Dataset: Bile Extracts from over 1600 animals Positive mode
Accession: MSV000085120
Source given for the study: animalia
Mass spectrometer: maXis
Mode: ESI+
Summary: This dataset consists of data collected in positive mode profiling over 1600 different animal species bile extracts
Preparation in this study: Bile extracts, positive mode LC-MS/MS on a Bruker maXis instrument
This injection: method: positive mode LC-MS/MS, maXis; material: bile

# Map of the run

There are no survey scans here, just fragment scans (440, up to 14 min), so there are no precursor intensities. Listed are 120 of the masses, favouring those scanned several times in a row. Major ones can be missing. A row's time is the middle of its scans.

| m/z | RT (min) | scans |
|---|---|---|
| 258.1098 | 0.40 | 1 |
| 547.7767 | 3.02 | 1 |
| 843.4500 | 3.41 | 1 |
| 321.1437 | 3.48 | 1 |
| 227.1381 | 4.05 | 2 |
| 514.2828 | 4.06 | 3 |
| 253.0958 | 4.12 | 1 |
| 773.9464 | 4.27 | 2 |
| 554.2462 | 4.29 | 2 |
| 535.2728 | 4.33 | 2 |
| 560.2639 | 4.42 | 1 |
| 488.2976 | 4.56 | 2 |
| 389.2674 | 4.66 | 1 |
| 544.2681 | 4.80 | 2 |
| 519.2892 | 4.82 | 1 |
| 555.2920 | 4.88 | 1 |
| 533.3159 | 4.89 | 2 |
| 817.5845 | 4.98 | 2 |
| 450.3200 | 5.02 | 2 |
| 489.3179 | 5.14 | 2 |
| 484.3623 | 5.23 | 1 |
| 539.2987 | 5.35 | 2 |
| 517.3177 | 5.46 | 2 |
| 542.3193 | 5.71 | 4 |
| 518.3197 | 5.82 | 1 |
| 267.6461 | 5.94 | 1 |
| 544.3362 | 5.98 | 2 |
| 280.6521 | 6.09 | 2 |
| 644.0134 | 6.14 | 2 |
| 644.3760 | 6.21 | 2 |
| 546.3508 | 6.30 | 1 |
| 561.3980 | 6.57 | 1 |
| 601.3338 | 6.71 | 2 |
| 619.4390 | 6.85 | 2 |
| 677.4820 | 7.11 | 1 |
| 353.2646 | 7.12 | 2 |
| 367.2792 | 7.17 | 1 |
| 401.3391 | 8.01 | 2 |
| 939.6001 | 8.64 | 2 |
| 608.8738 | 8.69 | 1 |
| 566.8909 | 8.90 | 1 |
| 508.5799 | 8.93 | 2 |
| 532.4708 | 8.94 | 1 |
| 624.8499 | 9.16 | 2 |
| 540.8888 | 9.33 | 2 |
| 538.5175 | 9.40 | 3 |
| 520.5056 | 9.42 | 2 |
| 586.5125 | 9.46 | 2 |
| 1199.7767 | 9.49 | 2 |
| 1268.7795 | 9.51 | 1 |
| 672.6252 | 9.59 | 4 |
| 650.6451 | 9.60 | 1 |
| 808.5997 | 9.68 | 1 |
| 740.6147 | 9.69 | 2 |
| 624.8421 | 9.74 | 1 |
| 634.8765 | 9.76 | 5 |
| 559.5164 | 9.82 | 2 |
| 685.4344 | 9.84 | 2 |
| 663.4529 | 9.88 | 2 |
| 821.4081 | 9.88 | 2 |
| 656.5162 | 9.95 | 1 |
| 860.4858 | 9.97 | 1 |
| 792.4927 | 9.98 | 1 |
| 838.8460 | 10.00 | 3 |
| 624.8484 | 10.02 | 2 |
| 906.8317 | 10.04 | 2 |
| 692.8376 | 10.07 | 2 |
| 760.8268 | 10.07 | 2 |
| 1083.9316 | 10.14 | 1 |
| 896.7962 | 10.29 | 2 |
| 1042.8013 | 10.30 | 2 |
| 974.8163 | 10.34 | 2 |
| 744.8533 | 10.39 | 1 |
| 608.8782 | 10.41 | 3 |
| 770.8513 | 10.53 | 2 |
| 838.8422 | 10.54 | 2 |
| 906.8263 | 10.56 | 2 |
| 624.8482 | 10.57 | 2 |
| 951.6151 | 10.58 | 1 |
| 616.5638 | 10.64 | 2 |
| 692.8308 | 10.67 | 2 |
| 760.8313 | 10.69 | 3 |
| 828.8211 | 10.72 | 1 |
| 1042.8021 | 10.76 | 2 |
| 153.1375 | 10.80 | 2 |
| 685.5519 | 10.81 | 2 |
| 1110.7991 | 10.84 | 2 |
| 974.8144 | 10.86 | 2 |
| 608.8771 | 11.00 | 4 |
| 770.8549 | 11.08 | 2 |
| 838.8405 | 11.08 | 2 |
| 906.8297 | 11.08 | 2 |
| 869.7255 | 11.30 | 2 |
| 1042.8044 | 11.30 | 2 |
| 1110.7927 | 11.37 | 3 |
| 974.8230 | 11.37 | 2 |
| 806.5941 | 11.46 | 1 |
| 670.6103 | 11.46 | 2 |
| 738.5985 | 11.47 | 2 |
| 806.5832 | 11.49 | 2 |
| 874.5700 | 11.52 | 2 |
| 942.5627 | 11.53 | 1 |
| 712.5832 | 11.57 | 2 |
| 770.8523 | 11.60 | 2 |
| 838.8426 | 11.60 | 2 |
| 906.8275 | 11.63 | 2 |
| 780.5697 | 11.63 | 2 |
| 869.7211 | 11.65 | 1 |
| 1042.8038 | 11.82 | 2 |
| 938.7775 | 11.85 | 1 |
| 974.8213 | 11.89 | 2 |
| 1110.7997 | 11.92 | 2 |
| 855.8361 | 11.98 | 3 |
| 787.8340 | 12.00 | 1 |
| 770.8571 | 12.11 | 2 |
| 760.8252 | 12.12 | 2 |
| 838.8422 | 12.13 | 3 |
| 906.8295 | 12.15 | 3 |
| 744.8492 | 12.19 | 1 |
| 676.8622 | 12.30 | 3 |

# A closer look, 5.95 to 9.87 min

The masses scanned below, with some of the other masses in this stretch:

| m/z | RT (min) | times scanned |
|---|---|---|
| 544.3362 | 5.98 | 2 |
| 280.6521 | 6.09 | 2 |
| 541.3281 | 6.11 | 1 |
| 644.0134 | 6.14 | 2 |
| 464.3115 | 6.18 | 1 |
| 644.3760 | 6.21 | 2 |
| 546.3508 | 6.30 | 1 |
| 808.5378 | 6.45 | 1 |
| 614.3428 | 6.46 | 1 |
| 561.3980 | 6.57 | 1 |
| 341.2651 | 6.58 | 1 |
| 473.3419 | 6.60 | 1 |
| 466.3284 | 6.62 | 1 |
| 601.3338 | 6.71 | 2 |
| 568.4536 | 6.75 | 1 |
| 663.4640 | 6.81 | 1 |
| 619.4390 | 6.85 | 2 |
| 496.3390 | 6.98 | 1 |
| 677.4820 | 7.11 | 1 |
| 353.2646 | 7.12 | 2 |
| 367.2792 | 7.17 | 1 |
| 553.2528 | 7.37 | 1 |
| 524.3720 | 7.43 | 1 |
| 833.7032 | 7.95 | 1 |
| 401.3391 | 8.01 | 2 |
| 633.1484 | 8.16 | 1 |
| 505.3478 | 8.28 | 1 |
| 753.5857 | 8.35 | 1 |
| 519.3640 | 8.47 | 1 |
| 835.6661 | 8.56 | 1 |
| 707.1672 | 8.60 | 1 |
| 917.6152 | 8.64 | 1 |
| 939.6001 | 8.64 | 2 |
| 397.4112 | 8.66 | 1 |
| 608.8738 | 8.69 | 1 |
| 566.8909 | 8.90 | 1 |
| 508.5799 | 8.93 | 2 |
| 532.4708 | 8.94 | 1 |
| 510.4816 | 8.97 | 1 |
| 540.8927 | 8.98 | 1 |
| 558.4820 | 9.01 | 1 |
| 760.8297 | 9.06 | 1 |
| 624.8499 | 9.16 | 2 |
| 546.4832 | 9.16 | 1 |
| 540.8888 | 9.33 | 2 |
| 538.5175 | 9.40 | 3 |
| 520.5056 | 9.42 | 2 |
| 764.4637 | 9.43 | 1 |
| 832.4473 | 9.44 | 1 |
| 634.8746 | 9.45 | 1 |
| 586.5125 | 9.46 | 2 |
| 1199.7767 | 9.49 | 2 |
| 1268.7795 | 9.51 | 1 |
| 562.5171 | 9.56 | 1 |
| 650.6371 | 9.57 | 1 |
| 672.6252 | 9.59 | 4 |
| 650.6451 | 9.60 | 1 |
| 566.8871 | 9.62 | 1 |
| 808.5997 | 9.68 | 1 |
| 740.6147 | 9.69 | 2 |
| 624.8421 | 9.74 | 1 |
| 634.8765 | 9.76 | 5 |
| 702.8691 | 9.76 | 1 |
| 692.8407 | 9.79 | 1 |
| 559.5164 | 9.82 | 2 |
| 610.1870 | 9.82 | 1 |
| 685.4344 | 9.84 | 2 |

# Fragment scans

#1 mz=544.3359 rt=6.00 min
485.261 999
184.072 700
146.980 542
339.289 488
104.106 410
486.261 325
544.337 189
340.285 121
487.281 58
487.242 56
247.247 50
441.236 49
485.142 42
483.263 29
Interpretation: C26H52NNaO7P+; most likely C26H52NO7P as [M+Na]+. No structure assigned. Confidence 0.91.

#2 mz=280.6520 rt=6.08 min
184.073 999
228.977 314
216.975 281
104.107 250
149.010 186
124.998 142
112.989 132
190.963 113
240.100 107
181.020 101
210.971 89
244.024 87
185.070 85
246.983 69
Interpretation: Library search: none. Formula: undetermined.

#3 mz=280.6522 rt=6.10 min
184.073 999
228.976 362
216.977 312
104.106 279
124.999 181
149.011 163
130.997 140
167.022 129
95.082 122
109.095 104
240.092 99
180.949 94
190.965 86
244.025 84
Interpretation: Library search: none. Formula: undetermined.

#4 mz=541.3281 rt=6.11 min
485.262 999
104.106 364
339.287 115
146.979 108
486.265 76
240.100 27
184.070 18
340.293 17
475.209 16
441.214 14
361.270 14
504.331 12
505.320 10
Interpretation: Tentative composition C27H51NaO7P+. This ion alone may not settle the call. Confidence 0.76.

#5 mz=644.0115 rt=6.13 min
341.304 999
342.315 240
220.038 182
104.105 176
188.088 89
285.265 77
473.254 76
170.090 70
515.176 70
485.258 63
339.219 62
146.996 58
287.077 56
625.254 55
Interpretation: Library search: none. Formula: undetermined. Small ions: 104.105 C5H14NO+. Possible markers: 104.105 (choline).

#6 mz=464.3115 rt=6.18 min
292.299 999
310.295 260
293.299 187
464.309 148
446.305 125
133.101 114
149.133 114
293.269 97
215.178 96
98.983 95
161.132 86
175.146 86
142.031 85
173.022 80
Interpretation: Tentative composition C23H47NO6P+. Confidence 0.56.

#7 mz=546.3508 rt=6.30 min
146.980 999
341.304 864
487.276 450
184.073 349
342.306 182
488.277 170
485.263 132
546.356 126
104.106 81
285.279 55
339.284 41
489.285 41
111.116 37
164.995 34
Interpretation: Probably LPC 18:0, C26H54NO7P, as [M+Na]+. Confidence 0.77.

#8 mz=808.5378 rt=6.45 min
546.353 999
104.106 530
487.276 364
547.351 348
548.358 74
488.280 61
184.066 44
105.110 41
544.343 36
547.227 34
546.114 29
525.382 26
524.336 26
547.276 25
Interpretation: Tentative composition C45H79NO9P+. This scan alone may not settle the call. Confidence 0.66.

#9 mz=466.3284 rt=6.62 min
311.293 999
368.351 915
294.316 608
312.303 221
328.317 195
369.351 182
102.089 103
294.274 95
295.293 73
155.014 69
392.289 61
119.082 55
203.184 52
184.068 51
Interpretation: Tentative composition C23H49NO6P+. Confidence 0.54.
Structure candidates for C23H48NO6P [M+H]+, most likely first:
[2-ethoxy-3-(octadecanoylamino)propyl] dihydrogen phosphate, CCCCCCCCCCCCCCCCCC(=O)NCC(COP(=O)(O)O)OCC 16%
CC(C)CCCCCCCCCCCCCCCCC(=O)NCC(O)COP(=O)(O)O 9%
[2-hydroxy-3-(icosanoylamino)propyl] dihydrogen phosphate, CCCCCCCCCCCCCCCCCCCC(=O)NCC(O)COP(=O)(O)O 8%
not listed 67%

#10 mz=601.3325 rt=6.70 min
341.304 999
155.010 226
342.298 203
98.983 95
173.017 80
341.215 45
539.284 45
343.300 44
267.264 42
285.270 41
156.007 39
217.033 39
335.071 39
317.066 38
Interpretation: Probably LPI 18:0, C27H53O12P, as [M+H]+. Confidence 0.77.

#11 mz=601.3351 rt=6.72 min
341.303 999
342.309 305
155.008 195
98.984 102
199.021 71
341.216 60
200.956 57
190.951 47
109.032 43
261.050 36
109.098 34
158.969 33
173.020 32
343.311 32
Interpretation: Probably LPI 18:0, C27H53O12P, as [M+H]+. Confidence 0.75.

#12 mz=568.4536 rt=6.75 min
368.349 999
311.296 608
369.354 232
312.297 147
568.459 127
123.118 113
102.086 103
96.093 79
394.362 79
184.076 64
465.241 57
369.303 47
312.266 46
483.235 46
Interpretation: C33H62NO6+; most likely C33H61NO6 as [M+H]+. No structure assigned. Confidence 0.83.
Structure candidates for C33H61NO6 [M+H]+, most likely first:
CCCCCCCCCCCCCCCCCC(=O)OCCN1C(C)(C)CC(OC(=O)CCC(=O)O)CC1(C)C (in silico) 21%
not listed 79%

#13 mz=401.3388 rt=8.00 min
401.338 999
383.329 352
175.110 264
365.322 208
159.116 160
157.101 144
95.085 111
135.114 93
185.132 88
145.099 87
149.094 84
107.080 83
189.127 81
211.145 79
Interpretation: Likely 7-Oxocholesterol, CC(C)CCCC(C)C1CCC2C3C(=O)C=C4CC(O)CCC4(C)C3CCC12C or a close isomer (C27H44O2, [M+H]+). Confidence 0.83. Class: Steroids and steroid derivatives.
Structure candidates for C27H44O2 [M+H]+, most likely first:
7-Oxocholesterol, CC(C)CCCC(C)C1CCC2C3C(=O)C=C4CC(O)CCC4(C)C3CCC12C 41%
Cholesta-5,7-diene-1,3-diol, CC(C)CCCC(C)C1CCC2C3=CC=C4CC(O)CC(O)C4(C)C3CCC21C 10%
CC1=C(C=CC2=CCCC3(C)C2CCC3C(C)CCCC(C)C)CC(O)CC1O 7%
CC(C)CCCC(C)C1CCC2C3C(=O)C=C4CCCC(O)C4(C)C3CCC12C 5%
CC(C)CCCC(C)C1CCC2C3C(C=O)=C4CC(O)CCC4(C)C3CCC12C 4%
not listed 33%

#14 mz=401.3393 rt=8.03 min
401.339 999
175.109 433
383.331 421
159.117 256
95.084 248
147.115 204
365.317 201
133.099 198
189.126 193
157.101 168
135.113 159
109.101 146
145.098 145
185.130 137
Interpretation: C27H45O2+; most likely C27H44O2 as [M+H]+. No structure assigned. Confidence 0.92.

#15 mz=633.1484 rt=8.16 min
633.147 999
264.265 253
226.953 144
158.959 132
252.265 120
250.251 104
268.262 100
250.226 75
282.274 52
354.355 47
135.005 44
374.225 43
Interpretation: Likely siloxane background ion. This scan alone may not settle the call. Confidence 0.93.

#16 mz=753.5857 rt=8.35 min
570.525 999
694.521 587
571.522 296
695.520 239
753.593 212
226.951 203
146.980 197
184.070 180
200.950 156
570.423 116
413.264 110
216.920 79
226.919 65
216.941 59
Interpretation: Tentative composition C41H83N2NaO6P+. This scan alone may not settle the call. Confidence 0.69.

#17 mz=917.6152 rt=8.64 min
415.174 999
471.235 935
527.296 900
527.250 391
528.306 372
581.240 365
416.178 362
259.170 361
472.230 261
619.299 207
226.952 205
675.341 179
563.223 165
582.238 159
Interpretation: Tentatively CC(C)(C)c1cc(CCC(=O)OCC(CO)(COC(=O)CCc2cc(C(C)(C)C)c(O)c(C(C)(C)C)c2)COC(=O)CCc2cc(C(C)(C)C)c(O)c(C(C)(C)C)c2)cc(C(C)(C)C)c1O (C56H84O10, [M+H]+). This scan alone may not settle the call. Confidence 0.67.
Structure candidates for C56H84O10 [M+H]+, most likely first:
CC(C)(C)c1cc(CCC(=O)OCC(CO)(COC(=O)CCc2cc(C(C)(C)C)c(O)c(C(C)(C)C)c2)COC(=O)CCc2cc(C(C)(C)C)c(O)c(C(C)(C)C)c2)cc(C(C)(C)C)c1O 67%
not listed 33%

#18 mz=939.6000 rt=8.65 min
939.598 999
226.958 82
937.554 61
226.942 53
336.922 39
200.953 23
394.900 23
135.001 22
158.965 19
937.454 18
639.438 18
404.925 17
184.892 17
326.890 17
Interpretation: Comes out with scan 17, and the two masses fit one molecule, C56H84O10, as [M+H]+ there and [M+Na]+ here. Without that clue: Tentative composition C51H88O13P+. This scan alone may not settle the call.

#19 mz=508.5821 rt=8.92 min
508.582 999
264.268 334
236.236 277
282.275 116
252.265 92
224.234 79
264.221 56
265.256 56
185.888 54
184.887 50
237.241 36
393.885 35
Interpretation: Tentative composition C35H74N+. This scan alone may not settle the call.

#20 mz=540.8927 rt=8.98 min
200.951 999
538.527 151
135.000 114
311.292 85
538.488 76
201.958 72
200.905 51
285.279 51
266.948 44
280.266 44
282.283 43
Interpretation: Likely inorganic or metal-containing ion. Confidence 0.80.

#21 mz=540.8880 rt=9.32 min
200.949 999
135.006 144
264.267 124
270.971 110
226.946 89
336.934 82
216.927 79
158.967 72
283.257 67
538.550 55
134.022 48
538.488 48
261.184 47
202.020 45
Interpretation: Likely inorganic or metal-containing ion. Confidence 0.80.

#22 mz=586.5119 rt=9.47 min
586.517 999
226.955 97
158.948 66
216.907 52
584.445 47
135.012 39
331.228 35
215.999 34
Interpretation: Tentative composition C38H68NO3+. This scan alone may not settle the call.

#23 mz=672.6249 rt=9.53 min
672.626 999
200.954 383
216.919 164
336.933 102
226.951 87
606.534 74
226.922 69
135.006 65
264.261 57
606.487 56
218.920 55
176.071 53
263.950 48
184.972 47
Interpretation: Tentative composition C42H83NNaO3+. This ion alone may not settle the call.

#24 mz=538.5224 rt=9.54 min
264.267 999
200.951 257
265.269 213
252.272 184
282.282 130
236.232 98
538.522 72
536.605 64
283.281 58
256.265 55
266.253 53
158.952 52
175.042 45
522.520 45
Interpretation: C34H68NO3+; most likely C34H67NO3 as [M+H]+. No structure assigned. This scan alone may not settle the call. Confidence 0.84.

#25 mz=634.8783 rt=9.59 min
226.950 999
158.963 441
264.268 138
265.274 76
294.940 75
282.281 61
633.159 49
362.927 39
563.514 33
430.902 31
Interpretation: Likely salt cluster ion. Confidence 0.80.

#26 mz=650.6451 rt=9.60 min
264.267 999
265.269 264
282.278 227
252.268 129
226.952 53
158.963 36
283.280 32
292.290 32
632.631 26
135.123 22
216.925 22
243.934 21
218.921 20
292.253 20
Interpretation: Level 3: Cer 18:1;O2/24:0 | C42H83NO3 | [M+H]+.

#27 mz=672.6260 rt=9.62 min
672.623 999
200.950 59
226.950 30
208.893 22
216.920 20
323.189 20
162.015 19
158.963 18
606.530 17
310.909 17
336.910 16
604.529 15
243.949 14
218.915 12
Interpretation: Appears at about the same time as scan 26, and the two masses fit one molecule, C42H83NO3, as [M+H]+ there and [M+Na]+ here. Without that clue: Likely inorganic or metal-containing ion. This scan alone may not settle the call. Confidence 0.78.

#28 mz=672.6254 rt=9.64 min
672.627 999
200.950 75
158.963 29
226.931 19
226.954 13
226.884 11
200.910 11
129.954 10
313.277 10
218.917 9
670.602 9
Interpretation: Comes out with scan 26, and together they fit one molecule, C42H83NO3, as [M+H]+ there and [M+Na]+ here. Without that clue: Likely inorganic or metal-containing ion. This scan alone may not settle the call. Confidence 0.77.

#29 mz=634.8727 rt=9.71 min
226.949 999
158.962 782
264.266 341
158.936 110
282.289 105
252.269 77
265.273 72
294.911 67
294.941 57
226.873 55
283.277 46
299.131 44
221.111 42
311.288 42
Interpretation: Likely salt cluster ion. Confidence 0.80.

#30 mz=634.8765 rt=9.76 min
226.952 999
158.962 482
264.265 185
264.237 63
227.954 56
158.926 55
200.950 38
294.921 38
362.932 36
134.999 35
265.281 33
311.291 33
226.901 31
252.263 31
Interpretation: Likely salt cluster ion. Confidence 0.80.

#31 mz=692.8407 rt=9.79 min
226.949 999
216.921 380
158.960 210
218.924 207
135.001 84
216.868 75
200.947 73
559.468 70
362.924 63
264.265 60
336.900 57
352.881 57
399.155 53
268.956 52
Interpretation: Likely inorganic or metal-containing ion. Confidence 0.80.

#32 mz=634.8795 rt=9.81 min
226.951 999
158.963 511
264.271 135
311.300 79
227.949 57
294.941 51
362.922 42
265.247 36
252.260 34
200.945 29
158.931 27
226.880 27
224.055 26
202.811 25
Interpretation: Likely salt cluster ion. Confidence 0.80.

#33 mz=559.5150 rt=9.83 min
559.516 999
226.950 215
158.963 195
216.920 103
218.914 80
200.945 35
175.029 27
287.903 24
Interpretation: Likely inorganic or metal-containing ion. Confidence 0.80.

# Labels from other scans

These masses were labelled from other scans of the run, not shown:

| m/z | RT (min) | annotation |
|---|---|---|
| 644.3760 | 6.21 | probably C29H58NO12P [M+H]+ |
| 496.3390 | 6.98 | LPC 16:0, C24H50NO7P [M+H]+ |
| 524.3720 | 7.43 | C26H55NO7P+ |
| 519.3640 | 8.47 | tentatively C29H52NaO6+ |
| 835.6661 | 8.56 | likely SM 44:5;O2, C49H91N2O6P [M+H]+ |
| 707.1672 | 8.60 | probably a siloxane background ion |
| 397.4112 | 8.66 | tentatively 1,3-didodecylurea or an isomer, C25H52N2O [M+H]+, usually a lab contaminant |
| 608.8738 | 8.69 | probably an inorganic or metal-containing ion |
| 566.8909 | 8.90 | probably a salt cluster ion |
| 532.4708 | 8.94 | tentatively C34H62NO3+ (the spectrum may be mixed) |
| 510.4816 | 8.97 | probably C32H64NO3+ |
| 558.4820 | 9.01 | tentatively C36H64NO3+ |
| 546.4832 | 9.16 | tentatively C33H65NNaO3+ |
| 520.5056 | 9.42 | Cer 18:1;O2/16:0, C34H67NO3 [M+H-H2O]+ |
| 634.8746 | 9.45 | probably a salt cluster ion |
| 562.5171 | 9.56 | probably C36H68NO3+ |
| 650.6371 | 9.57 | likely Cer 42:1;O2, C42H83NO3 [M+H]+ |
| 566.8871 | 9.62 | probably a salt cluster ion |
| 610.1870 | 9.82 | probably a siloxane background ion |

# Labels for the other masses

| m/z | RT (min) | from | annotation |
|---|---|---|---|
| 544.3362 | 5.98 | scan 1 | probably C26H52NO7P [M+Na]+ |
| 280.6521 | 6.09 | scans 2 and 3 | unlabelled |
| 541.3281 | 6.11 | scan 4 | tentatively C27H51NaO7P+ |
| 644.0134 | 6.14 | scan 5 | unlabelled |
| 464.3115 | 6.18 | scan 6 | tentatively C23H47NO6P+ |
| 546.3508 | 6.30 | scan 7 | likely LPC 18:0, C26H54NO7P [M+Na]+ |
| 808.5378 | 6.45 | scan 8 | tentatively C45H79NO9P+ |
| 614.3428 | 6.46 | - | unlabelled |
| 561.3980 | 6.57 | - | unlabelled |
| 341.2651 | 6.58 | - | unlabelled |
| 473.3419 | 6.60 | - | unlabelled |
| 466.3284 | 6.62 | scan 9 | tentatively C23H49NO6P+ |
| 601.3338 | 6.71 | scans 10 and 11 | likely LPI 18:0, C27H53O12P [M+H]+ |
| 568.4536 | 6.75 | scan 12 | probably C33H61NO6 [M+H]+ |
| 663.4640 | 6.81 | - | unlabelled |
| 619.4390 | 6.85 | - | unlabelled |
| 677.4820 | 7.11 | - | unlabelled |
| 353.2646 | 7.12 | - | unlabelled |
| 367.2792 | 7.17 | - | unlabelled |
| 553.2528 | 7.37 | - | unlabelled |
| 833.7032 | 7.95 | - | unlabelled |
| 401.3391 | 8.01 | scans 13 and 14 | likely 7-Oxocholesterol or an isomer, C27H44O2 [M+H]+ |
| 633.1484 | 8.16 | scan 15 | probably a siloxane background ion |
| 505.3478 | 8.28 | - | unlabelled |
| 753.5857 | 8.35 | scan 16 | tentatively C41H83N2NaO6P+ |
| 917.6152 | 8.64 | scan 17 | tentatively CC(C)(C)c1cc(CCC(=O)OCC(CO)(COC(=O)CCc2cc(C(C)(C)C)c(O)c(C(C)(C)C)c2)COC(=O)CCc2cc(C(C)(C)C)c(O)c(C(C)(C)C)c2)cc(C(C)(C)C)c1O, C56H84O10 [M+H]+, usually a lab contaminant |
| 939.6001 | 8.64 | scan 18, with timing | tentatively C51H88O13P+, though it may just be [M+Na]+ of the molecule that gives 917.6152 (C56H84O10), usually a lab contaminant |
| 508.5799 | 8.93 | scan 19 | tentatively C35H74N+ |
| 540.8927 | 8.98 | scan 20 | probably an inorganic or metal-containing ion |
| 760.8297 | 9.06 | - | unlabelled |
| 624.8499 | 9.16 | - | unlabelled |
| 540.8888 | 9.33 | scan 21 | probably an inorganic or metal-containing ion |
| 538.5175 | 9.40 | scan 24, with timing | probably [M+H]+ of the molecule that gives 520.5056 (Cer 18:1;O2/16:0) |
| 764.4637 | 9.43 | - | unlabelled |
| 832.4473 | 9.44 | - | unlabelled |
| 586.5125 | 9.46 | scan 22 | tentatively C38H68NO3+ |
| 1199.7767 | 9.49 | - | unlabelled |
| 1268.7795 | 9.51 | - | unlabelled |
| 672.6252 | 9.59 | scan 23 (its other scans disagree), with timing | probably [M+Na]+ of the molecule that gives 650.6451 (Cer 18:1;O2/24:0) |
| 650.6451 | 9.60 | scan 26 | Cer 18:1;O2/24:0, C42H83NO3 [M+H]+ |
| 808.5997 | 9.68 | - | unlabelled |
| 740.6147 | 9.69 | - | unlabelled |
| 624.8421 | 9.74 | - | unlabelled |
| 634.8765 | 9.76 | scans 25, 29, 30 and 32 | probably a salt cluster ion |
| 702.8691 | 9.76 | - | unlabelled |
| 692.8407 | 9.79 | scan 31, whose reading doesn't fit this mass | unlabelled |
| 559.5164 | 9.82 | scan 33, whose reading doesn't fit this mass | unlabelled |
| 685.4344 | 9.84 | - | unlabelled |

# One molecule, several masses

- At 9.42 min, 2 masses probably come from one molecule, Cer 18:1;O2/16:0 (C34H67NO3): 520.5056 [M+H-H2O]+ and 538.5175 [M+H]+.
- At 9.60 min, 2 masses probably come from one molecule, Cer 18:1;O2/24:0 (C42H83NO3): 650.6451 [M+H]+ and 672.6252 [M+Na]+.